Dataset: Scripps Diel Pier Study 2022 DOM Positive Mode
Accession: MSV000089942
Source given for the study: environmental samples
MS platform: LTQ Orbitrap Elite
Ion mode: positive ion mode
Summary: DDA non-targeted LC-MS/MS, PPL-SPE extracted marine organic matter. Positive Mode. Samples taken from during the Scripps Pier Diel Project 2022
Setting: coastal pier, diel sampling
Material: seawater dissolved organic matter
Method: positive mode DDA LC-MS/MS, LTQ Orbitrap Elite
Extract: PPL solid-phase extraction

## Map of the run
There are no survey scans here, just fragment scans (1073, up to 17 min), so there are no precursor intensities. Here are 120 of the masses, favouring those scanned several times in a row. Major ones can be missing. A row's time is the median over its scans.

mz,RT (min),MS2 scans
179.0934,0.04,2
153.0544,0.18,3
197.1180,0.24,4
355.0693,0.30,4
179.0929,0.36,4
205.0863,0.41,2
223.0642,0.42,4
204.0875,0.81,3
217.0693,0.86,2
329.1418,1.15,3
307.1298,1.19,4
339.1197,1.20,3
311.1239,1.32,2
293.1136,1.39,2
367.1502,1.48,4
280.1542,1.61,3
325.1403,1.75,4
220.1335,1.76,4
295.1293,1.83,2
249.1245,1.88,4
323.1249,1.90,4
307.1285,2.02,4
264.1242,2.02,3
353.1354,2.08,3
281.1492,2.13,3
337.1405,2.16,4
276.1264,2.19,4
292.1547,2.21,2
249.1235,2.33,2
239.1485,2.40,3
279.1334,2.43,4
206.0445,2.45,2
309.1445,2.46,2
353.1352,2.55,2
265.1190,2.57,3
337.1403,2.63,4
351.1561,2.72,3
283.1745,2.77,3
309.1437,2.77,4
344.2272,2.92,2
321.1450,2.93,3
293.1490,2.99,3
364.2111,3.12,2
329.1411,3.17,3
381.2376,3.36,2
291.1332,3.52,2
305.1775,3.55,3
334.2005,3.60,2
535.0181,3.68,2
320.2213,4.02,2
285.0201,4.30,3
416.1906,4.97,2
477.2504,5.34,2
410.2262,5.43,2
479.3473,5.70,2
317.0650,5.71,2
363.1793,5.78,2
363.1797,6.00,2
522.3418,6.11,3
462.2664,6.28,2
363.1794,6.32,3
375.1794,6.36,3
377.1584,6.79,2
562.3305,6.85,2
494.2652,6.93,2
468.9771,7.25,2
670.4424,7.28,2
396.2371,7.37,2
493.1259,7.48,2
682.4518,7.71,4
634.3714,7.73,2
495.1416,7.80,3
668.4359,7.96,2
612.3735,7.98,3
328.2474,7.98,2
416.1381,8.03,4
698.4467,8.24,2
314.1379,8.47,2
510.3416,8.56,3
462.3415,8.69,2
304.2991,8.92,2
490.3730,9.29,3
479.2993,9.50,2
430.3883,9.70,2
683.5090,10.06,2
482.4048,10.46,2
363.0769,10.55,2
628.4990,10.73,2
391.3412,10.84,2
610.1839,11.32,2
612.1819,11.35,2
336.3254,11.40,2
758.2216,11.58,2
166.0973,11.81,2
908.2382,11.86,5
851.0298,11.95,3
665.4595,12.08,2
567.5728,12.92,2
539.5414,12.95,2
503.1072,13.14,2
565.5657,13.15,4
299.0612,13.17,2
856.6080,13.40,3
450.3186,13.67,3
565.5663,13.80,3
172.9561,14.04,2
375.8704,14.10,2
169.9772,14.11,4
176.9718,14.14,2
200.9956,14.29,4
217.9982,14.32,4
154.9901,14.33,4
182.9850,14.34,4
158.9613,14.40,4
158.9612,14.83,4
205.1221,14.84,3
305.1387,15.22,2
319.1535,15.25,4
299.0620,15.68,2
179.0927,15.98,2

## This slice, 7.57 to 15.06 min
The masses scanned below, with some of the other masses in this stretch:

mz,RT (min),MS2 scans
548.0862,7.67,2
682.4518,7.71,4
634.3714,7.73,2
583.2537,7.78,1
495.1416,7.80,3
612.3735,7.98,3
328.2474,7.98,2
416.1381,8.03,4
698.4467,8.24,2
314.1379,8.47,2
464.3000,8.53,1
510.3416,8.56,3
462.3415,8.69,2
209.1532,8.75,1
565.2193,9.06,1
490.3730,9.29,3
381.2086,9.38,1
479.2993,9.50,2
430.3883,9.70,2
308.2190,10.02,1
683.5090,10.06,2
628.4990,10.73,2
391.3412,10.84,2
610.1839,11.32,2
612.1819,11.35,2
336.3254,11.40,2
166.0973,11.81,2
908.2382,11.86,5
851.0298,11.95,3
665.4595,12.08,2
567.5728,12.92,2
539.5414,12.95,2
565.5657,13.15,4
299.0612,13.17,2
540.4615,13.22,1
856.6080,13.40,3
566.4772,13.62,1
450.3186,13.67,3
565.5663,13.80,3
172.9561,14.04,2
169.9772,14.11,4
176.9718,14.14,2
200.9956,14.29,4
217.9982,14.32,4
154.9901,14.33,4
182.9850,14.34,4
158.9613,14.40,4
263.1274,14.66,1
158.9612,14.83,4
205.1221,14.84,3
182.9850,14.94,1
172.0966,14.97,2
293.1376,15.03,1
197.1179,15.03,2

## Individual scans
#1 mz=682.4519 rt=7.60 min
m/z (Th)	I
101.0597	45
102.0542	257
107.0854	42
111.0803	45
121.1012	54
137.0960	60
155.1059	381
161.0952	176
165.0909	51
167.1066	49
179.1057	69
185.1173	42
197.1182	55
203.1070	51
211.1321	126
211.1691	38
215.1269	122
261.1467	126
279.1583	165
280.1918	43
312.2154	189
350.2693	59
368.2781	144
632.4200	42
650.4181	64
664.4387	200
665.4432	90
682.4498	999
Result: Best ion formula, uncertain: C37H64NO10+.
Assigned peaks:
  101.0597 C5H9O2+
  102.0542 C4H8NO2+
  107.0854 C8H11+
  111.0803 C7H11O+
  121.1012 C9H13+
  137.0960 C9H13O+
  155.1059 C9H15O2+
  161.0952 C11H13O+
  165.0909 C10H13O2+
  167.1066 C10H15O2+
  179.1057 C11H15O2+
  185.1173 C10H17O3+
  197.1182 C14H15N+•
  211.1321 C12H19O3+
  211.1691 C13H23O2+
  215.1269 C11H19O4+
  261.1467 C16H21O3+
  279.1583 C16H23O4+
  312.2154 C17H30NO4+
  368.2781 C21H38NO4+
  664.4387 C37H62NO9+
  682.4498 C37H64NO10+ precursor

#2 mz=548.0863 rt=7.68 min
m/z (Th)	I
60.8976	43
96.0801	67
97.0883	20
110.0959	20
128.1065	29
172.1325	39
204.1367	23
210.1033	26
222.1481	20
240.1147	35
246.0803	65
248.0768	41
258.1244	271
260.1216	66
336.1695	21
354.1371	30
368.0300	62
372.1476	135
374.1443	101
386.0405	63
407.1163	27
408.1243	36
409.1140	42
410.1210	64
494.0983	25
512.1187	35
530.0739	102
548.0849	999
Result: Precursor loses H2O to 530.0739. By mass alone: 172.1325 C9H18NO2+, 128.1065 C7H14NO+, 110.0959 C7H12N+, 96.0801 C6H10N+. Formula: undetermined. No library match.

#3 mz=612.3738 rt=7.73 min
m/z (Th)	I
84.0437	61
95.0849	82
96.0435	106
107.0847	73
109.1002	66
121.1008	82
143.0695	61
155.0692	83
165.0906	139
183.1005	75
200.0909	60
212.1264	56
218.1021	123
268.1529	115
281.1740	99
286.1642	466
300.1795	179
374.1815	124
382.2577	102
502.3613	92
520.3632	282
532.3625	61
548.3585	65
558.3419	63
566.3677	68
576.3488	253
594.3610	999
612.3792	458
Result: Best ion formula, uncertain: C32H54NO10+.
Assigned peaks:
  84.0437 C4H6NO+
  95.0849 C7H11+
  96.0435 C5H6NO+
  107.0847 C8H11+
  109.1002 C8H13+
  121.1008 C9H13+
  143.0695 C7H11O3+
  155.0692 C8H11O3+
  165.0906 C10H13O2+
  183.1005 C10H15O3+
  200.0909 C9H14NO4+
  212.1264 C11H18NO3+
  218.1021 C9H16NO5+
  268.1529 C14H22NO4+
  281.1740 C16H25O4+
  286.1642 C14H24NO5+
  300.1795 C15H26NO5+
  382.2577 C21H36NO5+
  566.3677 C31H52NO8+
  576.3488 C32H50NO8+
  594.3610 C32H52NO9+

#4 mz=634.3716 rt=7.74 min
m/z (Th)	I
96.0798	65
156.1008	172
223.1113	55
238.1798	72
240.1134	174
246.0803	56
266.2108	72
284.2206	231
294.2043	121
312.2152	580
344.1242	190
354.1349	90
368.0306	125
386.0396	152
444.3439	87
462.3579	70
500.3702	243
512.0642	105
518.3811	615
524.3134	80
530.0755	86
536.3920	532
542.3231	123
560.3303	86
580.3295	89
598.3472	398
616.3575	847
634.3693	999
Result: By mass alone: 156.1008 C8H14NO2+. Tentative formulas, best first: C33H57KNO8+ 0.16. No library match.

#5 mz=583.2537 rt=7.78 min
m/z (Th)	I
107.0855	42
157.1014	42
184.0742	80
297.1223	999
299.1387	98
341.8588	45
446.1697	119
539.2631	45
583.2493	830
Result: Likely formula C33H34N4O6 ([M+H]+, ion C33H35N4O6+).
Assigned peaks:
  107.0855 C8H11+
  157.1014 C12H13+
  297.1223 C17H17N2O3+
  446.1697 C25H24N3O5+
  539.2631 C32H35N4O4+
  583.2493 C33H35N4O6+ precursor

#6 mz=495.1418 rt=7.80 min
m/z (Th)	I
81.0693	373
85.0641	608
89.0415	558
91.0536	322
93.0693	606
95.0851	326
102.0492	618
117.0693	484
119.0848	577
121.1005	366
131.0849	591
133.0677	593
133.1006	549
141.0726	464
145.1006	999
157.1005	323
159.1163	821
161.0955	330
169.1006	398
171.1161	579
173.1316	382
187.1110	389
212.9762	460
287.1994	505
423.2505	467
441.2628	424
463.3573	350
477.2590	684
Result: By mass alone: 173.1316 C13H17+, 171.1161 C13H15+, 169.1006 C13H13+, 159.1163 C12H15+, 157.1005 C12H13+, 145.1006 C11H13+, 133.1006 C10H13+, 131.0849 C10H11+, 121.1005 C9H13+, 119.0848 C9H11+, 117.0693 C9H9+, 95.0851 C7H11+, 93.0693 C7H9+, 91.0536 C7H7+, 85.0641 C5H9O+, 81.0693 C6H9+. Often a marker: 91.0536 (benzyl or tropylium); isomers are possible. Formula: undetermined. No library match.

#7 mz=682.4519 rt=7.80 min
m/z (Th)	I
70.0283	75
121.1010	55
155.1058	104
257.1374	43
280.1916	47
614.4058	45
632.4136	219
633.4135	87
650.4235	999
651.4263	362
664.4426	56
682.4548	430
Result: Best ion formula, uncertain: C37H64NO10+. This scan alone may not settle the call.
Assigned peaks:
  70.0283 C3H4NO+
  121.1010 C9H13+
  155.1058 C9H15O2+
  257.1374 C13H21O5+
  632.4136 C36H58NO8+
  650.4235 C36H60NO9+
  682.4548 C37H64NO10+ precursor

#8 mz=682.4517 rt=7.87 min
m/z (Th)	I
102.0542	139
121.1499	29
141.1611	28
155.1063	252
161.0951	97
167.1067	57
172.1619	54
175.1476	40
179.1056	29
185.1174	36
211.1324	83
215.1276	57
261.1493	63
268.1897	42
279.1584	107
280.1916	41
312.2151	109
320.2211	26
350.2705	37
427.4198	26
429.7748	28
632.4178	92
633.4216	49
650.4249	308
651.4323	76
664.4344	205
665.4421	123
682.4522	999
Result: Best ion formula, uncertain: C37H64NO10+.
Assigned peaks:
  102.0542 C4H8NO2+
  155.1063 C9H15O2+
  161.0951 C11H13O+
  167.1067 C10H15O2+
  175.1476 C13H19+
  179.1056 C11H15O2+
  211.1324 C12H19O3+
  215.1276 C11H19O4+
  261.1493 C19H19N+•
  268.1897 C15H26NO3+
  279.1584 C16H23O4+
  312.2151 C17H30NO4+
  320.2211 C19H30NO3+
  633.4216 C36H59NO8+•
  650.4249 C36H60NO9+
  651.4323 C36H61NO9+•
  682.4522 C37H64NO10+ precursor

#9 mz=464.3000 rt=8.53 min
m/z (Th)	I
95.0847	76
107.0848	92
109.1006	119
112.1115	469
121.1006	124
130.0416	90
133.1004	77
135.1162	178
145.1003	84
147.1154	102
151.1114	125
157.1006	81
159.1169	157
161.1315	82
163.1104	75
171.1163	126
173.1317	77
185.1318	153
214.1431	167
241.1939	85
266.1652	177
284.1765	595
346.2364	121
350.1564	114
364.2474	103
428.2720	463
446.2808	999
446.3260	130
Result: Best ion formula, uncertain: C26H42NO6+.
Assigned peaks:
  95.0847 C7H11+
  107.0848 C8H11+
  109.1006 C8H13+
  112.1115 C7H14N+
  121.1006 C9H13+
  133.1004 C10H13+
  135.1162 C10H15+
  145.1003 C11H13+
  147.1154 C11H15+
  151.1114 C10H15O+
  157.1006 C12H13+
  159.1169 C12H15+
  161.1315 C12H17+
  163.1104 C11H15O+
  171.1163 C13H15+
  173.1317 C13H17+
  185.1318 C14H17+
  214.1431 C11H20NO3+
  241.1939 C18H25+
  284.1765 C19H24O2+•
  346.2364 C21H32NO3+
  364.2474 C21H34NO4+

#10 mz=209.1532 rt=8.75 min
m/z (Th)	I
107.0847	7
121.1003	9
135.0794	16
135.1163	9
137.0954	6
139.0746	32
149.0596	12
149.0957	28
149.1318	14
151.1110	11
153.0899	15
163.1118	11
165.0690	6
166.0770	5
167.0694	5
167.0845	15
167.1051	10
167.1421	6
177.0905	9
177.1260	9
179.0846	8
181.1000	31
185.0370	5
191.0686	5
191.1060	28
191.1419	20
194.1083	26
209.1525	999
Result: Likely formula C13H20O2 ([M+H]+, ion C13H21O2+).
Assigned peaks:
  107.0847 C8H11+
  121.1003 C9H13+
  135.0794 C9H11O+
  135.1163 C10H15+
  137.0954 C9H13O+
  139.0746 C8H11O2+
  149.0957 C10H13O+
  149.1318 C11H17+
  151.1110 C10H15O+
  153.0899 C9H13O2+
  163.1118 C11H15O+
  167.1051 C10H15O2+
  167.1421 C11H19O+
  177.1260 C12H17O+
  191.1419 C13H19O+
  209.1525 C13H21O2+ precursor

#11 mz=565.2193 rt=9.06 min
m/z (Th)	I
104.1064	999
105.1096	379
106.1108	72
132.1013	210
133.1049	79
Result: By mass alone: 132.1013 C6H14NO2+, 104.1064 C5H14NO+. Often a marker: 104.1064 (choline); isomers are possible. Formula: undetermined. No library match.

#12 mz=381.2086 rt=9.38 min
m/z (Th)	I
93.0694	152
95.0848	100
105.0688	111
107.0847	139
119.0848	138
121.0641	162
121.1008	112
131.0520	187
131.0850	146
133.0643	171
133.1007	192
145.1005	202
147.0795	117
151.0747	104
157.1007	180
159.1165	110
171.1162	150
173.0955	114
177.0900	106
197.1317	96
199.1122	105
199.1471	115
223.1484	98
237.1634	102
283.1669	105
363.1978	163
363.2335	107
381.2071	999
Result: Best ion formula, uncertain: C21H33O4S+.
Assigned peaks:
  93.0694 C7H9+
  95.0848 C7H11+
  105.0688 C8H9+
  107.0847 C8H11+
  119.0848 C9H11+
  121.0641 C8H9O+
  121.1008 C9H13+
  131.0520 C6H11OS+
  131.0850 C10H11+
  133.0643 C9H9O+
  133.1007 C10H13+
  145.1005 C11H13+
  147.0795 C10H11O+
  151.0747 C9H11O2+
  157.1007 C12H13+
  159.1165 C12H15+
  171.1162 C13H15+
  173.0955 C12H13O+
  177.0900 C11H13O2+
  197.1317 C15H17+
  199.1471 C15H19+
  237.1634 C18H21+
  363.1978 C21H31O3S+
  381.2071 C21H33O4S+ precursor

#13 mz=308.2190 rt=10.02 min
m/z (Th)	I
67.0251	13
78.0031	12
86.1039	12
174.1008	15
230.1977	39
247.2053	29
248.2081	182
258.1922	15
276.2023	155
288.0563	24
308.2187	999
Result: Best ion formula, uncertain: C16H31NNaO3+. Another ion of the same compound would help confirm this.

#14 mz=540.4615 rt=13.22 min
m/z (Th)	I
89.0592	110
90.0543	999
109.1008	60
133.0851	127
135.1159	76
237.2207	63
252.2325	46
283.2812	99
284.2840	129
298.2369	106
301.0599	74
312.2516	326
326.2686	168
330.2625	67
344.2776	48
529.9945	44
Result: Likely formula C32H61NO5 ([M+H]+, ion C32H62NO5+).
Structure candidates for C32H61NO5 [M+H]+, most likely first:
  0.18 CC(C)CCCCCCCCCCCC(=O)OC(CCCCCCCCCC(C)C)CC(=O)NCC(=O)O
  0.82 something else
Assigned peaks:
  90.0543 C3H8NO2+
  109.1008 C8H13+
  135.1159 C10H15+
  237.2207 C16H29O+
  298.2369 C17H32NO3+
  312.2516 C18H34NO3+
  330.2625 C18H36NO4+
  344.2776 C19H38NO4+

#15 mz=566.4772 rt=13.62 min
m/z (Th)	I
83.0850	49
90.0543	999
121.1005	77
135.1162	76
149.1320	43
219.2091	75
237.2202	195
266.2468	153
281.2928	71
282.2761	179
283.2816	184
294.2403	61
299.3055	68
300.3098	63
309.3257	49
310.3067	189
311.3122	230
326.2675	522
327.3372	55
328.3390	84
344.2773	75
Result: Likely formula C34H63NO5 ([M+H]+, ion C34H64NO5+). Likely class: Carboxylic acids and derivatives.
Structure candidates for C34H63NO5 [M+H]+, most likely first:
  0.21 COC(=O)CNC(=O)CC(CCCCCCCCCCC(C)C)OC(=O)CCC=CCCCCCCCC(C)C (in silico)
  0.79 something else
Assigned peaks:
  83.0850 C6H11+
  90.0543 C3H8NO2+
  121.1005 C9H13+
  135.1162 C10H15+
  149.1320 C11H17+
  219.2091 C16H27+
  237.2202 C16H29O+
  266.2468 C17H32NO+
  326.2675 C19H36NO3+
  344.2773 C19H38NO4+

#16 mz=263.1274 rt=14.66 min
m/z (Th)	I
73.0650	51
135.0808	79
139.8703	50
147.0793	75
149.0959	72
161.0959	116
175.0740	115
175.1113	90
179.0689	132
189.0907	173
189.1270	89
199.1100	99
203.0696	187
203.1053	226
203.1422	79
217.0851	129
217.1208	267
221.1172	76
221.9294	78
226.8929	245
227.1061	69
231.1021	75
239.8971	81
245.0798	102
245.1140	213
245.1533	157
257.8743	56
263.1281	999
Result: Ion formula C15H19O4+; adduct and structure open.
Structure candidates for C15H18O4 [M+H]+, most likely first:
  0.24 Helenalin, C=C1C(=O)OC2CC(C)C3C=CC(=O)C3(C)C(O)C12
  0.03 Austricine, CC1=CC(=O)C2=C(C)CC(O)C3C(C)C(=O)OC3C12
  0.73 something else
Assigned peaks:
  73.0650 C4H9O+
  135.0808 C9H11O+
  147.0793 C10H11O+
  149.0959 C10H13O+
  161.0959 C11H13O+
  175.0740 C11H11O2+
  175.1113 C12H15O+
  179.0689 C10H11O3+
  189.0907 C12H13O2+
  189.1270 C13H17O+
  199.1100 C14H15O+
  203.0696 C12H11O3+
  203.1053 C13H15O2+
  217.0851 C13H13O3+
  217.1208 C14H17O2+
  221.1172 C13H17O3+
  227.1061 C15H15O2+
  263.1281 C15H19O4+ precursor

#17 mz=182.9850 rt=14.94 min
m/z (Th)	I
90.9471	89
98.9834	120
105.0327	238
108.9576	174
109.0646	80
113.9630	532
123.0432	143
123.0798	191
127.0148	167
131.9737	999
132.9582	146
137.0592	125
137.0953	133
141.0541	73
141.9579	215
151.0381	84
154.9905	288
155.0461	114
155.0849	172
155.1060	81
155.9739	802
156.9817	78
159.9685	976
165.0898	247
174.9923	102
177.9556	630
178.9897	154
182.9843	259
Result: Reads as inorganic or metal-containing ion.

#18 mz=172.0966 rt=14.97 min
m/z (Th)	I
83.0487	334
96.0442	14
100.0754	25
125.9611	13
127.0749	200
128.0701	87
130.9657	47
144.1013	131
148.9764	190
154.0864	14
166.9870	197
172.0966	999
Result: Best ion formula, uncertain: C8H14NO3+.
Structure candidates for C8H13NO3 [M+H]+, most likely first:
  0.30 1,4-dioxa-8-azaspiro[4.5]decane-8-carbaldehyde, O=CN1CCC2(CC1)OCCO2
  0.70 something else
Assigned peaks:
  83.0487 C5H7O+
  96.0442 C5H6NO+
  100.0754 C5H10NO+
  127.0749 C7H11O2+
  128.0701 C6H10NO2+
  144.1013 C7H14NO2+
  154.0864 C8H12NO2+
  172.0966 C8H14NO3+ precursor

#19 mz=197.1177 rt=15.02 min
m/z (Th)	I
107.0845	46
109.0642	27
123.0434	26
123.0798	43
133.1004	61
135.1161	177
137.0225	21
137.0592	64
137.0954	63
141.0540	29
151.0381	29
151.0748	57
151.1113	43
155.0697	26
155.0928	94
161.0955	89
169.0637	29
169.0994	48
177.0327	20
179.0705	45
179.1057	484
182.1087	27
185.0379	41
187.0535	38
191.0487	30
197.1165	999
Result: [M+H]+ of C11H16O3, probably Loliolide, CC1(C)CC(O)CC2(C)OC(=O)C=C12. Likely class: Benzofurans.
Structure candidates for C11H16O3 [M+H]+, most likely first:
  0.71 Loliolide, CC1(C)CC(O)CC2(C)OC(=O)C=C12
  0.29 something else
Assigned peaks:
  107.0845 C8H11+
  109.0642 C7H9O+
  123.0434 C7H7O2+
  123.0798 C8H11O+
  133.1004 C10H13+
  135.1161 C10H15+
  137.0592 C8H9O2+
  137.0954 C9H13O+
  141.0540 C7H9O3+
  151.0748 C9H11O2+
  151.1113 C10H15O+
  155.0697 C8H11O3+
  161.0955 C11H13O+
  179.1057 C11H15O2+
  197.1165 C11H17O3+ precursor

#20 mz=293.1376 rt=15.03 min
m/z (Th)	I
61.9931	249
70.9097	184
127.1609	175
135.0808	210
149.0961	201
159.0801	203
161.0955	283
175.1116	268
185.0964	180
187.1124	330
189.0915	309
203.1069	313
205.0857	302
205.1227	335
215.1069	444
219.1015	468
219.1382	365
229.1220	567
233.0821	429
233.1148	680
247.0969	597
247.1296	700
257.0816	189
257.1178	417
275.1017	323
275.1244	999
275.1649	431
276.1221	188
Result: Precursor loses C2H4O2 to 233.1148, CH2O2 + H2O to 229.1220, C5H8O4 to 161.0955. Formula: undetermined. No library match.

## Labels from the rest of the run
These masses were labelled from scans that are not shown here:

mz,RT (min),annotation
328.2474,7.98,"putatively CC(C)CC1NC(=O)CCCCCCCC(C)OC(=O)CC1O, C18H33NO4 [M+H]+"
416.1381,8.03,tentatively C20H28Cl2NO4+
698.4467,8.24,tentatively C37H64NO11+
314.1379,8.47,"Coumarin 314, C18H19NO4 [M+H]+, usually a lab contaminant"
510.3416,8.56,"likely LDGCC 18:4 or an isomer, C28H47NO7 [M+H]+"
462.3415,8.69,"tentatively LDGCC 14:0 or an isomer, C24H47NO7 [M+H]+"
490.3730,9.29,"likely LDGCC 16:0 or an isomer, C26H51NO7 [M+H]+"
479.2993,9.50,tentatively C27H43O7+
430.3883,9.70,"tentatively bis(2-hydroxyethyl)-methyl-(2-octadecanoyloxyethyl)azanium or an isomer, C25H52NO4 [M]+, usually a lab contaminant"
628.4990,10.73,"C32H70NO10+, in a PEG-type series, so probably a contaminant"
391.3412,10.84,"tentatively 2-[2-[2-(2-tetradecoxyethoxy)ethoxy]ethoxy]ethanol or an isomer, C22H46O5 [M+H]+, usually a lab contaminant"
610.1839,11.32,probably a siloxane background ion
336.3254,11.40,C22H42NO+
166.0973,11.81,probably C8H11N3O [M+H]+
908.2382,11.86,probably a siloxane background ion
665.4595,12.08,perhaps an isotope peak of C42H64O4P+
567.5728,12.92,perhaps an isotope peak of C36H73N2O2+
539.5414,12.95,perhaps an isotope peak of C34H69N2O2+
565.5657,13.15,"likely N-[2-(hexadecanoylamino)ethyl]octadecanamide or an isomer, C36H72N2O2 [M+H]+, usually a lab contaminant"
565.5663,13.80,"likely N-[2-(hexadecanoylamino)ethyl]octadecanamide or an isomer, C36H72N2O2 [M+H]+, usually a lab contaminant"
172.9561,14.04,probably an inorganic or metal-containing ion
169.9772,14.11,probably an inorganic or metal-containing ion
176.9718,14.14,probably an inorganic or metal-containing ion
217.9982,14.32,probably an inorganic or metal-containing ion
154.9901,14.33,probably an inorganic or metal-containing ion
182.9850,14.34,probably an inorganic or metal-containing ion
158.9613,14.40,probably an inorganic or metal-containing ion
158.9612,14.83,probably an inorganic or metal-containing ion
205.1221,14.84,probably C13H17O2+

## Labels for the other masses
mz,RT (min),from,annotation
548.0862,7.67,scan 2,unknown
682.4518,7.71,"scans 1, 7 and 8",tentatively C37H64NO10+
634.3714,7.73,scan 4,unknown
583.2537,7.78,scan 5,probably C33H34N4O6 [M+H]+
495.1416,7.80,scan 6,unknown
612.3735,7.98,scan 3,tentatively C32H54NO10+
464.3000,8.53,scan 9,tentatively C26H42NO6+
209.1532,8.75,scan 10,probably C13H20O2 [M+H]+
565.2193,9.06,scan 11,unknown
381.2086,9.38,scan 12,tentatively C21H33O4S+
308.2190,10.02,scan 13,tentatively C16H31NNaO3+
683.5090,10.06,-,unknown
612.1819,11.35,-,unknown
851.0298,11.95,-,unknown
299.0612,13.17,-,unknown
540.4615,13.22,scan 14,probably C32H61NO5 [M+H]+
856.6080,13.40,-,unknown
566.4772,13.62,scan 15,probably C34H63NO5 [M+H]+
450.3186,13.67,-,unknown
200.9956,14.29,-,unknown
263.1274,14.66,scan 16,C15H19O4+
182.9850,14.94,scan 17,probably an inorganic or metal-containing ion
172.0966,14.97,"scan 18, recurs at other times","tentatively C8H14NO3+ (perhaps background, or a peak's tail)"
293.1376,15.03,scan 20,unknown
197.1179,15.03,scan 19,"likely Loliolide, C11H16O3 [M+H]+"